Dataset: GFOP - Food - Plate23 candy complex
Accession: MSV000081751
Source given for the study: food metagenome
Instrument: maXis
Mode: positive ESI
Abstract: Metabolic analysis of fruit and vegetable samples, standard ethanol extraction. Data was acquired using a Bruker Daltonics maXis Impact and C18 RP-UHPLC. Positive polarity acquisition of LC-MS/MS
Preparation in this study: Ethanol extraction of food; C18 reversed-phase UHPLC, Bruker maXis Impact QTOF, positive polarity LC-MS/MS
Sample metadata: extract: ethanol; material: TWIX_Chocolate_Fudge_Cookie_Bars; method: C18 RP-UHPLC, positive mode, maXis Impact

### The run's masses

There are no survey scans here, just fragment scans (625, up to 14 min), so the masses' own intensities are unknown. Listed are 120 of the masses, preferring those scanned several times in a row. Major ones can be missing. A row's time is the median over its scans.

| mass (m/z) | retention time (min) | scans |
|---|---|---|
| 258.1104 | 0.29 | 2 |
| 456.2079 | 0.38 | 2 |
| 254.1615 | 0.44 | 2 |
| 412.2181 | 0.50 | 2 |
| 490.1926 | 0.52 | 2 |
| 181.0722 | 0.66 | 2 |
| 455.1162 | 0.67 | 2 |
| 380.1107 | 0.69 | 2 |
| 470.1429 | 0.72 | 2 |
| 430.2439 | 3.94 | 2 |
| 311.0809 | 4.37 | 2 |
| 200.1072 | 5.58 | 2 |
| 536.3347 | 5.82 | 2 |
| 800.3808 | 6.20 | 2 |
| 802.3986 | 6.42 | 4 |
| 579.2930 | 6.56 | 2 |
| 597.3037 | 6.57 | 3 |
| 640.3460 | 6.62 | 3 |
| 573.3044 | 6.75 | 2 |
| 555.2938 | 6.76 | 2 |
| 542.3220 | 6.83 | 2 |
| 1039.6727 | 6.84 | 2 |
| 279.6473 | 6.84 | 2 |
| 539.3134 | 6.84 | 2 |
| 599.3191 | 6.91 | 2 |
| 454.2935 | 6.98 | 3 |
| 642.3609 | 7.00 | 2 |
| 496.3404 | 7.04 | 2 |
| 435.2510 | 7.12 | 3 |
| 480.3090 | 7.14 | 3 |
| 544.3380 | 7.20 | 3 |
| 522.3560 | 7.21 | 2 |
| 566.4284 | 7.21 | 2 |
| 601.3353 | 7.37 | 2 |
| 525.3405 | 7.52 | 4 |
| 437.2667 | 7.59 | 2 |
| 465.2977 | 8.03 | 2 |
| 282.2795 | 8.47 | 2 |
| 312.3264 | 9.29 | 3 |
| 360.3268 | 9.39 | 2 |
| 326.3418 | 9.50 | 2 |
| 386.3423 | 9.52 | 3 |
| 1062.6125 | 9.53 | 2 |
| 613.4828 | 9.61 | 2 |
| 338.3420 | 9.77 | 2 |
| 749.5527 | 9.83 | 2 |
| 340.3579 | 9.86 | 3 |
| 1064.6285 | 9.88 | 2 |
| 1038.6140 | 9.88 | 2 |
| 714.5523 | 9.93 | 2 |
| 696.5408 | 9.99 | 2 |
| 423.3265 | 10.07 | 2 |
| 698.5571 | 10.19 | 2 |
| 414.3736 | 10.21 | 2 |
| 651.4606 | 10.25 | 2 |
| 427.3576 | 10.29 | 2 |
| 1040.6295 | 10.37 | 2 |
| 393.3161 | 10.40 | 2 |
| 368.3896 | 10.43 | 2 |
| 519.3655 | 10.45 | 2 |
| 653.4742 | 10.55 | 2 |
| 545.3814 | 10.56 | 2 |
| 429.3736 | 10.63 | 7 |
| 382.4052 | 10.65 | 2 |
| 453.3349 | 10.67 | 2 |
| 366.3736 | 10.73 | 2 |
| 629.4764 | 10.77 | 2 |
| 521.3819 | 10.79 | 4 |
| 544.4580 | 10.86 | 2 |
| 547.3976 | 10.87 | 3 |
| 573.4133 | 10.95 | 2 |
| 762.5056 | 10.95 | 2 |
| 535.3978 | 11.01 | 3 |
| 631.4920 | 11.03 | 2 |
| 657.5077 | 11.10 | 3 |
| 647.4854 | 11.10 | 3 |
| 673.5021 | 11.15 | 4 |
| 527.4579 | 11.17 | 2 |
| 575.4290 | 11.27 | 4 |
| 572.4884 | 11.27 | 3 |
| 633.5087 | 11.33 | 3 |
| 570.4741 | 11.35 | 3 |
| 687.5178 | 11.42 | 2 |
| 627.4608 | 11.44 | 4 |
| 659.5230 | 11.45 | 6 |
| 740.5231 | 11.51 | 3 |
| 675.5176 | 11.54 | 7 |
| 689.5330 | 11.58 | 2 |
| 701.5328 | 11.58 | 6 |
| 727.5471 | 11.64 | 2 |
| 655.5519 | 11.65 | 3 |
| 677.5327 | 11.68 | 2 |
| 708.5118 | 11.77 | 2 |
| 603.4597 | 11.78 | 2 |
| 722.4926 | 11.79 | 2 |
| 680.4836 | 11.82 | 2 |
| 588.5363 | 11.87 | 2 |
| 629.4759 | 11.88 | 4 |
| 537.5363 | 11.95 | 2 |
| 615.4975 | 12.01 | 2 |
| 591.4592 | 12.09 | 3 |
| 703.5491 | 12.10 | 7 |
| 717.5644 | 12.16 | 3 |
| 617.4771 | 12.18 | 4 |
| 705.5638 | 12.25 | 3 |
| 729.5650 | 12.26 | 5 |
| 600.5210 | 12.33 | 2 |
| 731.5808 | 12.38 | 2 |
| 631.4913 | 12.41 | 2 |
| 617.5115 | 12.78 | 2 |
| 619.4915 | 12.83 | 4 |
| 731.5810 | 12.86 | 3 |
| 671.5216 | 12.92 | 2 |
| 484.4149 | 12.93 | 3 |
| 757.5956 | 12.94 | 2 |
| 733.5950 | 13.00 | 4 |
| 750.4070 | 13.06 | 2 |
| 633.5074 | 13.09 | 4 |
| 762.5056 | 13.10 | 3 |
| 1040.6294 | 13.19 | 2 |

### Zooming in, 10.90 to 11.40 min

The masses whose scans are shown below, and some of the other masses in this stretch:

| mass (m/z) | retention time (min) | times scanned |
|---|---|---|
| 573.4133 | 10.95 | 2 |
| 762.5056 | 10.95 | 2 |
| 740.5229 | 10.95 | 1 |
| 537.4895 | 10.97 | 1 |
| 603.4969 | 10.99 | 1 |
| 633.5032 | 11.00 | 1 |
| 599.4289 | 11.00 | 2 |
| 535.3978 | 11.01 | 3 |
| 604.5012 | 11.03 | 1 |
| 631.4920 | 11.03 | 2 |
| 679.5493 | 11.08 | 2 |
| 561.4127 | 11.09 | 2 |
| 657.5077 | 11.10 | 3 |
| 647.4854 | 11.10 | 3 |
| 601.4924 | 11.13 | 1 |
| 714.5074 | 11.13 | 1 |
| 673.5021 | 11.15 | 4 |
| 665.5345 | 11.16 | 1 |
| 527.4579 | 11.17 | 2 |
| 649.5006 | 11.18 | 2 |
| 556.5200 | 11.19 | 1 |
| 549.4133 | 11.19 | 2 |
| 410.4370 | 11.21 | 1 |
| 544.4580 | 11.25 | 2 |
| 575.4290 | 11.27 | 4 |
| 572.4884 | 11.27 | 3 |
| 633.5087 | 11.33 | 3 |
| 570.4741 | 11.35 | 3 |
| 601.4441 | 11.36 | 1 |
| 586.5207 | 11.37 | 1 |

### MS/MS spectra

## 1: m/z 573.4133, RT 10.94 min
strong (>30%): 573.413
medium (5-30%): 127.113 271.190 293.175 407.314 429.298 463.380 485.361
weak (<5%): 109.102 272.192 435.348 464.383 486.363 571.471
Best ion formula, uncertain: C33H58NaO6+.
Fragment ions: 573.413 C33H58NaO6+ precursor; 485.361 C29H50NaO4+ (loss of C4H8O2); 463.380 C29H51O4+ (loss of C4H7NaO2); 435.348 C27H47O4+ (loss of C6H11NaO2); 429.298 C25H42NaO4+ (loss of C8H16O2); 407.314 C23H44NaO4+ (loss of C10H14O2); 293.175 C17H25O4+; 271.190 C15H27O4+; 127.113 C8H15O+; 109.102 C8H13+

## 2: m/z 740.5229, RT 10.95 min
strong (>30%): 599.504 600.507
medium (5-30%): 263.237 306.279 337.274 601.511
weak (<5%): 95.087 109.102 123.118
PE 36:4, C41H74NO8P, [M+H]+; phosphatidylethanolamine by its class-specific fragments. Only the total of carbons and double bonds is known.
Fragment ions: 599.504 C39H67O4+ (loss of C2H8NO4P); 337.274 C21H37O3+; 306.279 C20H36NO+; 263.237 C18H31O+

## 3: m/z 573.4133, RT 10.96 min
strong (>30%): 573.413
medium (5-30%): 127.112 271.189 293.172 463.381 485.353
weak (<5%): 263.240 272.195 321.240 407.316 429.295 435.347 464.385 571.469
Best ion formula, uncertain: C33H58NaO6+.
Fragment ions: 573.413 C33H58NaO6+ precursor; 463.381 C29H51O4+ (loss of C4H7NaO2); 407.316 C25H43O4+ (loss of C8H15NaO2); 321.240 C18H34NaO3+; 271.189 C13H28NaO4+; 127.112 C8H15O+

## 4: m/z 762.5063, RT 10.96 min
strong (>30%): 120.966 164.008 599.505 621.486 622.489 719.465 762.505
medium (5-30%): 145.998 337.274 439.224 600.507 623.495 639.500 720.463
Elutes with scan 2, and together they fit one molecule, C41H74NO8P, as [M+H]+ there and [M+Na]+ here. So this ion is probably C41H74NNaO8P+.
Fragment ions: 762.505 C41H74NNaO8P+ precursor; 719.465 C39H69NaO8P+ (loss of C2H5N); 621.486 C39H66NaO4+ (loss of C2H8NO4P); 439.224 C21H37NaO6P+; 337.274 C21H37O3+; 164.008 C2H8NNaO4P+; 145.998 C2H6NNaO3P+

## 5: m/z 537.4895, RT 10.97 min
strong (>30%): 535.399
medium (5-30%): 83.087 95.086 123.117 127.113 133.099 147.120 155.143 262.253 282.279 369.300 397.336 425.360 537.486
By mass alone: 123.117 C9H15+, 95.086 C7H11+. No confident formula. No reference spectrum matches.

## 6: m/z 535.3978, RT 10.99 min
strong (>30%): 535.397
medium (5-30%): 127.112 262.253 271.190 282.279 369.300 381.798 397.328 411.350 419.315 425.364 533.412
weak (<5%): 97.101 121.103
Ion formula C30H56NaO6+; adduct and structure open. A better scan would help confirm this.

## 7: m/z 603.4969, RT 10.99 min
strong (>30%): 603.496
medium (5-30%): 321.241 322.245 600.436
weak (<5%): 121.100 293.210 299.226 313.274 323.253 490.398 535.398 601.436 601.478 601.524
Best ion formula, uncertain: C36H68NaO5+.

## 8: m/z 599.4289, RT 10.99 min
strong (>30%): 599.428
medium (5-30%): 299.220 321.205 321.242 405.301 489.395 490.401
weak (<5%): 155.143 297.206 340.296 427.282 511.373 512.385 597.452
Best ion formula, uncertain: C35H60NaO6+.
Fragment ions: 599.428 C35H60NaO6+ precursor; 512.385 C31H53NaO4+•; 489.395 C31H53O4+ (loss of C4H7NaO2); 405.301 C25H41O4+ (loss of C10H19NaO2); 321.242 C18H34NaO3+; 321.205 C17H30NaO4+; 299.220 C15H32NaO4+; 297.206 C17H29O4+; 155.143 C10H19O+

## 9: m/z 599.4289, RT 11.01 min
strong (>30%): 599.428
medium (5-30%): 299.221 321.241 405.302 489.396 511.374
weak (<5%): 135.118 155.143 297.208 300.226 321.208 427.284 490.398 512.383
Best ion formula, uncertain: C35H60NaO6+.
Fragment ions: 599.428 C35H60NaO6+ precursor; 489.396 C31H53O4+ (loss of C4H7NaO2); 427.284 C25H40NaO4+ (loss of C10H20O2); 405.302 C25H41O4+ (loss of C10H19NaO2); 321.241 C18H34NaO3+; 321.208 C19H29O4+; 299.221 C17H31O4+; 155.143 C10H19O+; 135.118 C10H15+

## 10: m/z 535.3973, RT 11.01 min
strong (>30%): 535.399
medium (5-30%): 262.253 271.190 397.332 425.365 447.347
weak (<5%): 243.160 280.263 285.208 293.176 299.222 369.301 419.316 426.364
Ion formula C30H56NaO6+; adduct and structure open. A better scan would help confirm this. (p = 0.95).
Fragment ions: 535.399 C30H56NaO6+ precursor; 447.347 C28H47O4+; 425.365 C26H49O4+ (loss of C4H7NaO2); 419.316 C24H44NaO4+ (loss of C6H12O2); 397.332 C24H45O4+ (loss of C6H11NaO2); 369.301 C22H41O4+ (loss of C8H15NaO2); 299.222 C17H31O4+; 293.176 C17H25O4+; 271.190 C15H27O4+; 243.160 C13H23O4+

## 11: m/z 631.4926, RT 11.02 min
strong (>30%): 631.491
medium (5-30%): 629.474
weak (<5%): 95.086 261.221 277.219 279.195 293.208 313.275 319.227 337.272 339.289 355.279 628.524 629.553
Best ion formula, uncertain: C37H68NaO6+. A better scan would help confirm this.

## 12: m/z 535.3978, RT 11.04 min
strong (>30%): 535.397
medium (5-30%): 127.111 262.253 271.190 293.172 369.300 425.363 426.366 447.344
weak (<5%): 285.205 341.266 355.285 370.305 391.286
Best ion formula, uncertain: C30H56NaO6+.
Fragment ions: 535.397 C30H56NaO6+ precursor; 447.344 C26H48NaO4+ (loss of C4H8O2); 425.363 C26H49O4+ (loss of C4H7NaO2); 355.285 C21H39O4+ (loss of C9H17NaO2); 341.266 C18H38NaO4+ (loss of C12H18O2); 293.172 C15H26NaO4+; 285.205 C14H30NaO4+

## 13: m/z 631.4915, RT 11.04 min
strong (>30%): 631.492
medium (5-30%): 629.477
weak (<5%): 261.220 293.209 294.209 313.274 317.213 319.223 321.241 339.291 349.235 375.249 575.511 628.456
Best ion formula, uncertain: C37H68NaO6+.

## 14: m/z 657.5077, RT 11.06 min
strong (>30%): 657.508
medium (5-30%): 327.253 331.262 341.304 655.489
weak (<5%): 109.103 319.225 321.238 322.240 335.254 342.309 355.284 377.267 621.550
Ion formula C39H70NaO6+; adduct and structure open. A better scan would help confirm this.

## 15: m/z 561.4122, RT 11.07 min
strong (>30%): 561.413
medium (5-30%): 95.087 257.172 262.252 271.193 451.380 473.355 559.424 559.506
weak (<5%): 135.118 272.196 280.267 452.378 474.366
No confident formula. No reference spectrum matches.

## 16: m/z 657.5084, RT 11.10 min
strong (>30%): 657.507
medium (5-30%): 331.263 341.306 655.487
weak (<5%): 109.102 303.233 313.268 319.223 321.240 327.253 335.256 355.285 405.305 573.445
Best ion formula, uncertain: C39H70NaO6+.
Fragment ions: 657.507 C39H70NaO6+ precursor; 355.285 C21H39O4+; 341.306 C21H41O3+; 335.256 C19H36NaO3+; 331.263 C22H35O2+; 327.253 C19H35O4+; 321.240 C18H34NaO3+; 303.233 C20H31O2+; 109.102 C8H13+

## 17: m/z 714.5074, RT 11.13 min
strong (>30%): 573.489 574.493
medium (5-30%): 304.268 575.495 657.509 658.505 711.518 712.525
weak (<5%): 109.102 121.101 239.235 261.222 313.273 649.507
[M+H]+ of PE 34:3, C39H72NO8P (rule-based lipid annotation).
Fragment ions: 573.489 C37H65O4+ (loss of C2H8NO4P); 121.101 C9H13+; 109.102 C8H13+

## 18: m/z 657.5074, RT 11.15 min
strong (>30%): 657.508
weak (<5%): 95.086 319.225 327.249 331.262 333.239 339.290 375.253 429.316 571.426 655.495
Best ion formula, uncertain: C39H70NaO6+.
Fragment ions: 657.508 C39H70NaO6+ precursor; 375.253 C23H35O4+; 339.290 C21H39O3+; 331.262 C20H36NaO2+; 319.225 C18H32NaO3+; 95.086 C7H11+

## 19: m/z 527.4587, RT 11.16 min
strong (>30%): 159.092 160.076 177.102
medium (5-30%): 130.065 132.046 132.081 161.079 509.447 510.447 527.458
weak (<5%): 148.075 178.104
[M+H]+ of C34H58N2O2; probably N-lignoceroyl-5-hydroxytryptamide, CCCCCCCCCCCCCCCCCCCCCCCC(=O)NCCc1c[nH]c2ccc(O)cc12 or a near isomer. (p = 0.79).
Fragment ions: 527.458 C34H59N2O2+ precursor; 509.447 C34H57N2O+ (loss of H2O); 177.102 C10H13N2O+; 160.076 C10H10NO+; 159.092 C10H11N2+; 148.075 C9H10NO+; 132.081 C9H10N+; 130.065 C9H8N+

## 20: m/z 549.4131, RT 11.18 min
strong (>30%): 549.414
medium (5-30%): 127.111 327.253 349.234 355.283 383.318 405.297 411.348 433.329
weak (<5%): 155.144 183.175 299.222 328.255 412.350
Best ion formula, uncertain: C31H58NaO6+.
Fragment ions: 549.414 C31H58NaO6+ precursor; 433.329 C25H46NaO4+ (loss of C6H12O2); 411.348 C25H47O4+ (loss of C6H11NaO2); 405.297 C23H42NaO4+ (loss of C8H16O2); 355.283 C19H40NaO4+ (loss of C12H18O2); 327.253 C19H35O4+; 299.222 C17H31O4+; 183.175 C12H23O+; 155.144 C10H19O+

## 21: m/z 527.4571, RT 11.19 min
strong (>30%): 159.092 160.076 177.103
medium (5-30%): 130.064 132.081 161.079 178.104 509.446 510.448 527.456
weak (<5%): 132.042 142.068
[M+H]+ of C34H58N2O2; probably N-lignoceroyl-5-hydroxytryptamide, CCCCCCCCCCCCCCCCCCCCCCCC(=O)NCCc1c[nH]c2ccc(O)cc12 or a near isomer. (p = 0.79). Likely class: Indoles and derivatives.
Fragment ions: 527.456 C34H59N2O2+ precursor; 177.103 C10H13N2O+; 160.076 C10H10NO+; 159.092 C10H11N2+; 132.081 C9H10N+

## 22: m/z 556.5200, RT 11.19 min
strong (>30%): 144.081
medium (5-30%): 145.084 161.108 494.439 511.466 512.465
By mass alone: 161.108 C10H13N2+, 144.081 C10H10N+. Formula candidates: C36H66N3O+, score 0.12. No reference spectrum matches.

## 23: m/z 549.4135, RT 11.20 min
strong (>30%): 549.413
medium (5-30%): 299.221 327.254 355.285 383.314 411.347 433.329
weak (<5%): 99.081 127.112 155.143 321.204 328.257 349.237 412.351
Best ion formula, uncertain: C31H58NaO6+.
Fragment ions: 549.413 C31H58NaO6+ precursor; 383.314 C21H44NaO4+ (loss of C10H14O2); 355.285 C21H39O4+ (loss of C10H19NaO2); 349.237 C19H34NaO4+; 327.254 C19H35O4+; 321.204 C17H30NaO4+; 155.143 C10H19O+; 127.112 C8H15O+; 99.081 C6H11O+

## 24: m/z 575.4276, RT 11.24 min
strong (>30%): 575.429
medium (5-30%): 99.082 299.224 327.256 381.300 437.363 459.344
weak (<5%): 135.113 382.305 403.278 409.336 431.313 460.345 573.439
Best ion formula, uncertain: C33H60NaO6+. A better scan would help confirm this.

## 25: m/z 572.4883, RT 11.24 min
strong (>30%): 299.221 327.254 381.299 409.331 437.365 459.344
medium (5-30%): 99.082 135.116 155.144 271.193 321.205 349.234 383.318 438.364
Best ion formula, uncertain: C33H66NO6+. A better scan would help confirm this. Much of the strong signal is not assigned to this ion.

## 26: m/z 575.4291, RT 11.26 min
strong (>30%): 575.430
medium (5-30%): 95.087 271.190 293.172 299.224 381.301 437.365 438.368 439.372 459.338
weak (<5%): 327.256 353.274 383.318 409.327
Ion formula C33H60NaO6+; adduct and structure open. A better scan would help confirm this.

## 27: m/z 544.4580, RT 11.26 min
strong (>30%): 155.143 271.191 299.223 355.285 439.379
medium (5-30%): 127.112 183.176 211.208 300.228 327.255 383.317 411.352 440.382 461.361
C31H62NO6+; most likely C31H58O6 as [M+NH4]+. No structure assigned. (p = 1.00).
Fragment ions: 439.379 C27H51O4+ (loss of C4H11NO2); 411.352 C28H45NO+•; 383.317 C23H43O4+ (loss of C8H19NO2); 355.285 C21H39O4+ (loss of C10H23NO2); 327.255 C19H35O4+; 299.223 C17H31O4+; 271.191 C15H27O4+; 155.143 C10H19O+; 127.112 C8H15O+

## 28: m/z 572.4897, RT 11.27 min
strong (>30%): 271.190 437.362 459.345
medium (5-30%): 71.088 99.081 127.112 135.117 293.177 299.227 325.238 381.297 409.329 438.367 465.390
Best ion formula, uncertain: C33H66NO6+. A better scan would help confirm this. Much of the strong signal is not assigned to this ion.

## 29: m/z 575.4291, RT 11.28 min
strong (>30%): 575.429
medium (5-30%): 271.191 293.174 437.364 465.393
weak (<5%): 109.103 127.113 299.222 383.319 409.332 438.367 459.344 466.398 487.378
C33H60NaO6+; most likely C33H60O6 as [M+Na]+. No structure assigned. (p = 0.93). Likely class: Glycerolipids.
Fragment ions: 575.429 C33H60NaO6+ precursor; 487.378 C29H52NaO4+ (loss of C4H8O2); 465.393 C27H54NaO4+ (loss of C6H6O2); 459.344 C27H48NaO4+ (loss of C6H12O2); 437.364 C27H49O4+ (loss of C6H11NaO2); 409.332 C25H45O4+ (loss of C8H15NaO2); 299.222 C17H31O4+; 293.174 C15H26NaO4+; 271.191 C15H27O4+; 127.113 C8H15O+

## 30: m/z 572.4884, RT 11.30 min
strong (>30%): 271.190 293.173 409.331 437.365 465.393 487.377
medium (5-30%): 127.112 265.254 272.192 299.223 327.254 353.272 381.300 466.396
Best ion formula, uncertain: C33H66NO6+.

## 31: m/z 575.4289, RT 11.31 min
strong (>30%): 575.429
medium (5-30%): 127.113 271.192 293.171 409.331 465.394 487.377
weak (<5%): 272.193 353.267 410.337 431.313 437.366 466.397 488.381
C33H60NaO6+; most likely C33H60O6 as [M+Na]+. No structure assigned. (p = 0.97). Likely class: Glycerolipids.
Fragment ions: 575.429 C33H60NaO6+ precursor; 487.377 C29H52NaO4+ (loss of C4H8O2); 353.267 C19H38NaO4+; 271.192 C15H27O4+; 127.113 C8H15O+

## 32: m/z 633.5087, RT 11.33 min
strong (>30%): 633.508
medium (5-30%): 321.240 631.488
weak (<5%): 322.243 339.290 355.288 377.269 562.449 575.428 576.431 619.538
Best ion formula, uncertain: C37H70NaO6+.

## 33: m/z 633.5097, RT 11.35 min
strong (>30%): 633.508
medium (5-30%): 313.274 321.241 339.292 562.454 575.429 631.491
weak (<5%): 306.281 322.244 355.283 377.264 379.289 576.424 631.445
Best ion formula, uncertain: C37H70NaO6+.

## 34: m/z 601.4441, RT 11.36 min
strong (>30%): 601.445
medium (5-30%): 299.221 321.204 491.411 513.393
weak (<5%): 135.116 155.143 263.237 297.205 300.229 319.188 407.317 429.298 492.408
Best ion formula, uncertain: C35H62NaO6+.
Fragment ions: 601.445 C35H62NaO6+ precursor; 513.393 C31H54NaO4+ (loss of C4H8O2); 491.411 C31H55O4+ (loss of C4H7NaO2); 429.298 C25H42NaO4+ (loss of C10H20O2); 407.317 C25H43O4+ (loss of C10H19NaO2); 321.204 C17H30NaO4+; 299.221 C15H32NaO4+; 297.205 C15H30NaO4+; 263.237 C18H31O+; 155.143 C10H19O+

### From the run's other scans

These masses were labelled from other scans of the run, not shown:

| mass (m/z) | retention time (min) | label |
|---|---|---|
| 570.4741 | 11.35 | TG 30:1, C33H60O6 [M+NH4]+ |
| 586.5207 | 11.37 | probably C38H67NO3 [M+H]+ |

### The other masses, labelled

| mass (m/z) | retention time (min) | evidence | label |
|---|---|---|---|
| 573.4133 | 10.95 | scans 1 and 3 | tentatively C33H58NaO6+ |
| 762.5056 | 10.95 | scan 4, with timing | probably [M+Na]+ of the molecule that gives 740.5229 (PE 36:4) |
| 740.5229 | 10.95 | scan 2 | PE 36:4, C41H74NO8P [M+H]+ |
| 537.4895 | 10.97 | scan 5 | unassigned |
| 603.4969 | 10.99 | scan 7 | tentatively C36H68NaO5+ |
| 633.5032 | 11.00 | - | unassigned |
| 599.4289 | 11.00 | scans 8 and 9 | tentatively C35H60NaO6+ |
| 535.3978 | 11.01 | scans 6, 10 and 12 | probably C30H56NaO6+ |
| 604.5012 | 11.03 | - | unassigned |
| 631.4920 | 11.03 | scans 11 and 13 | tentatively C37H68NaO6+ |
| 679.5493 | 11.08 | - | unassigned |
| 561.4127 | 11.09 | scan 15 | unassigned |
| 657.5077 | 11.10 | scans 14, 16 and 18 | probably C39H70NaO6+ |
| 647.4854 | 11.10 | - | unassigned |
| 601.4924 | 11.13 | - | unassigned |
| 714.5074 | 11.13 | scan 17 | PE 34:3, C39H72NO8P [M+H]+ |
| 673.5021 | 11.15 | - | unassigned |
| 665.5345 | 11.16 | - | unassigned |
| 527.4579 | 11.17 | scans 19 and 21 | likely N-lignoceroyl-5-hydroxytryptamide or an isomer, C34H58N2O2 [M+H]+ |
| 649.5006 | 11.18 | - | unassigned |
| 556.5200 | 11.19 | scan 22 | unassigned |
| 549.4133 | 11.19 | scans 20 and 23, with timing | probably [M+Na]+ of the molecule that gives 544.4580 (C31H58O6) |
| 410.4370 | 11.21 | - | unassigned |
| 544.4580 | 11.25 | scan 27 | probably C31H58O6 [M+NH4]+ |
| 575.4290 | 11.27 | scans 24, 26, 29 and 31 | probably C33H60O6 [M+Na]+ |
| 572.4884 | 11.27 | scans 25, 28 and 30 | tentatively C33H66NO6+ (the spectrum may be mixed) |
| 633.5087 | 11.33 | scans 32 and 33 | tentatively C37H70NaO6+ |
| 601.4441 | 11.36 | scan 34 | tentatively C35H62NaO6+ |

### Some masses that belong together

- At 10.95 min, 2 masses probably come from one molecule, PE 36:4 (C41H74NO8P): 740.5229 [M+H]+ and 762.5056 [M+Na]+.
- At 11.25 min, 2 masses probably come from one molecule, C31H58O6: 544.4580 [M+NH4]+ and 549.4133 [M+Na]+.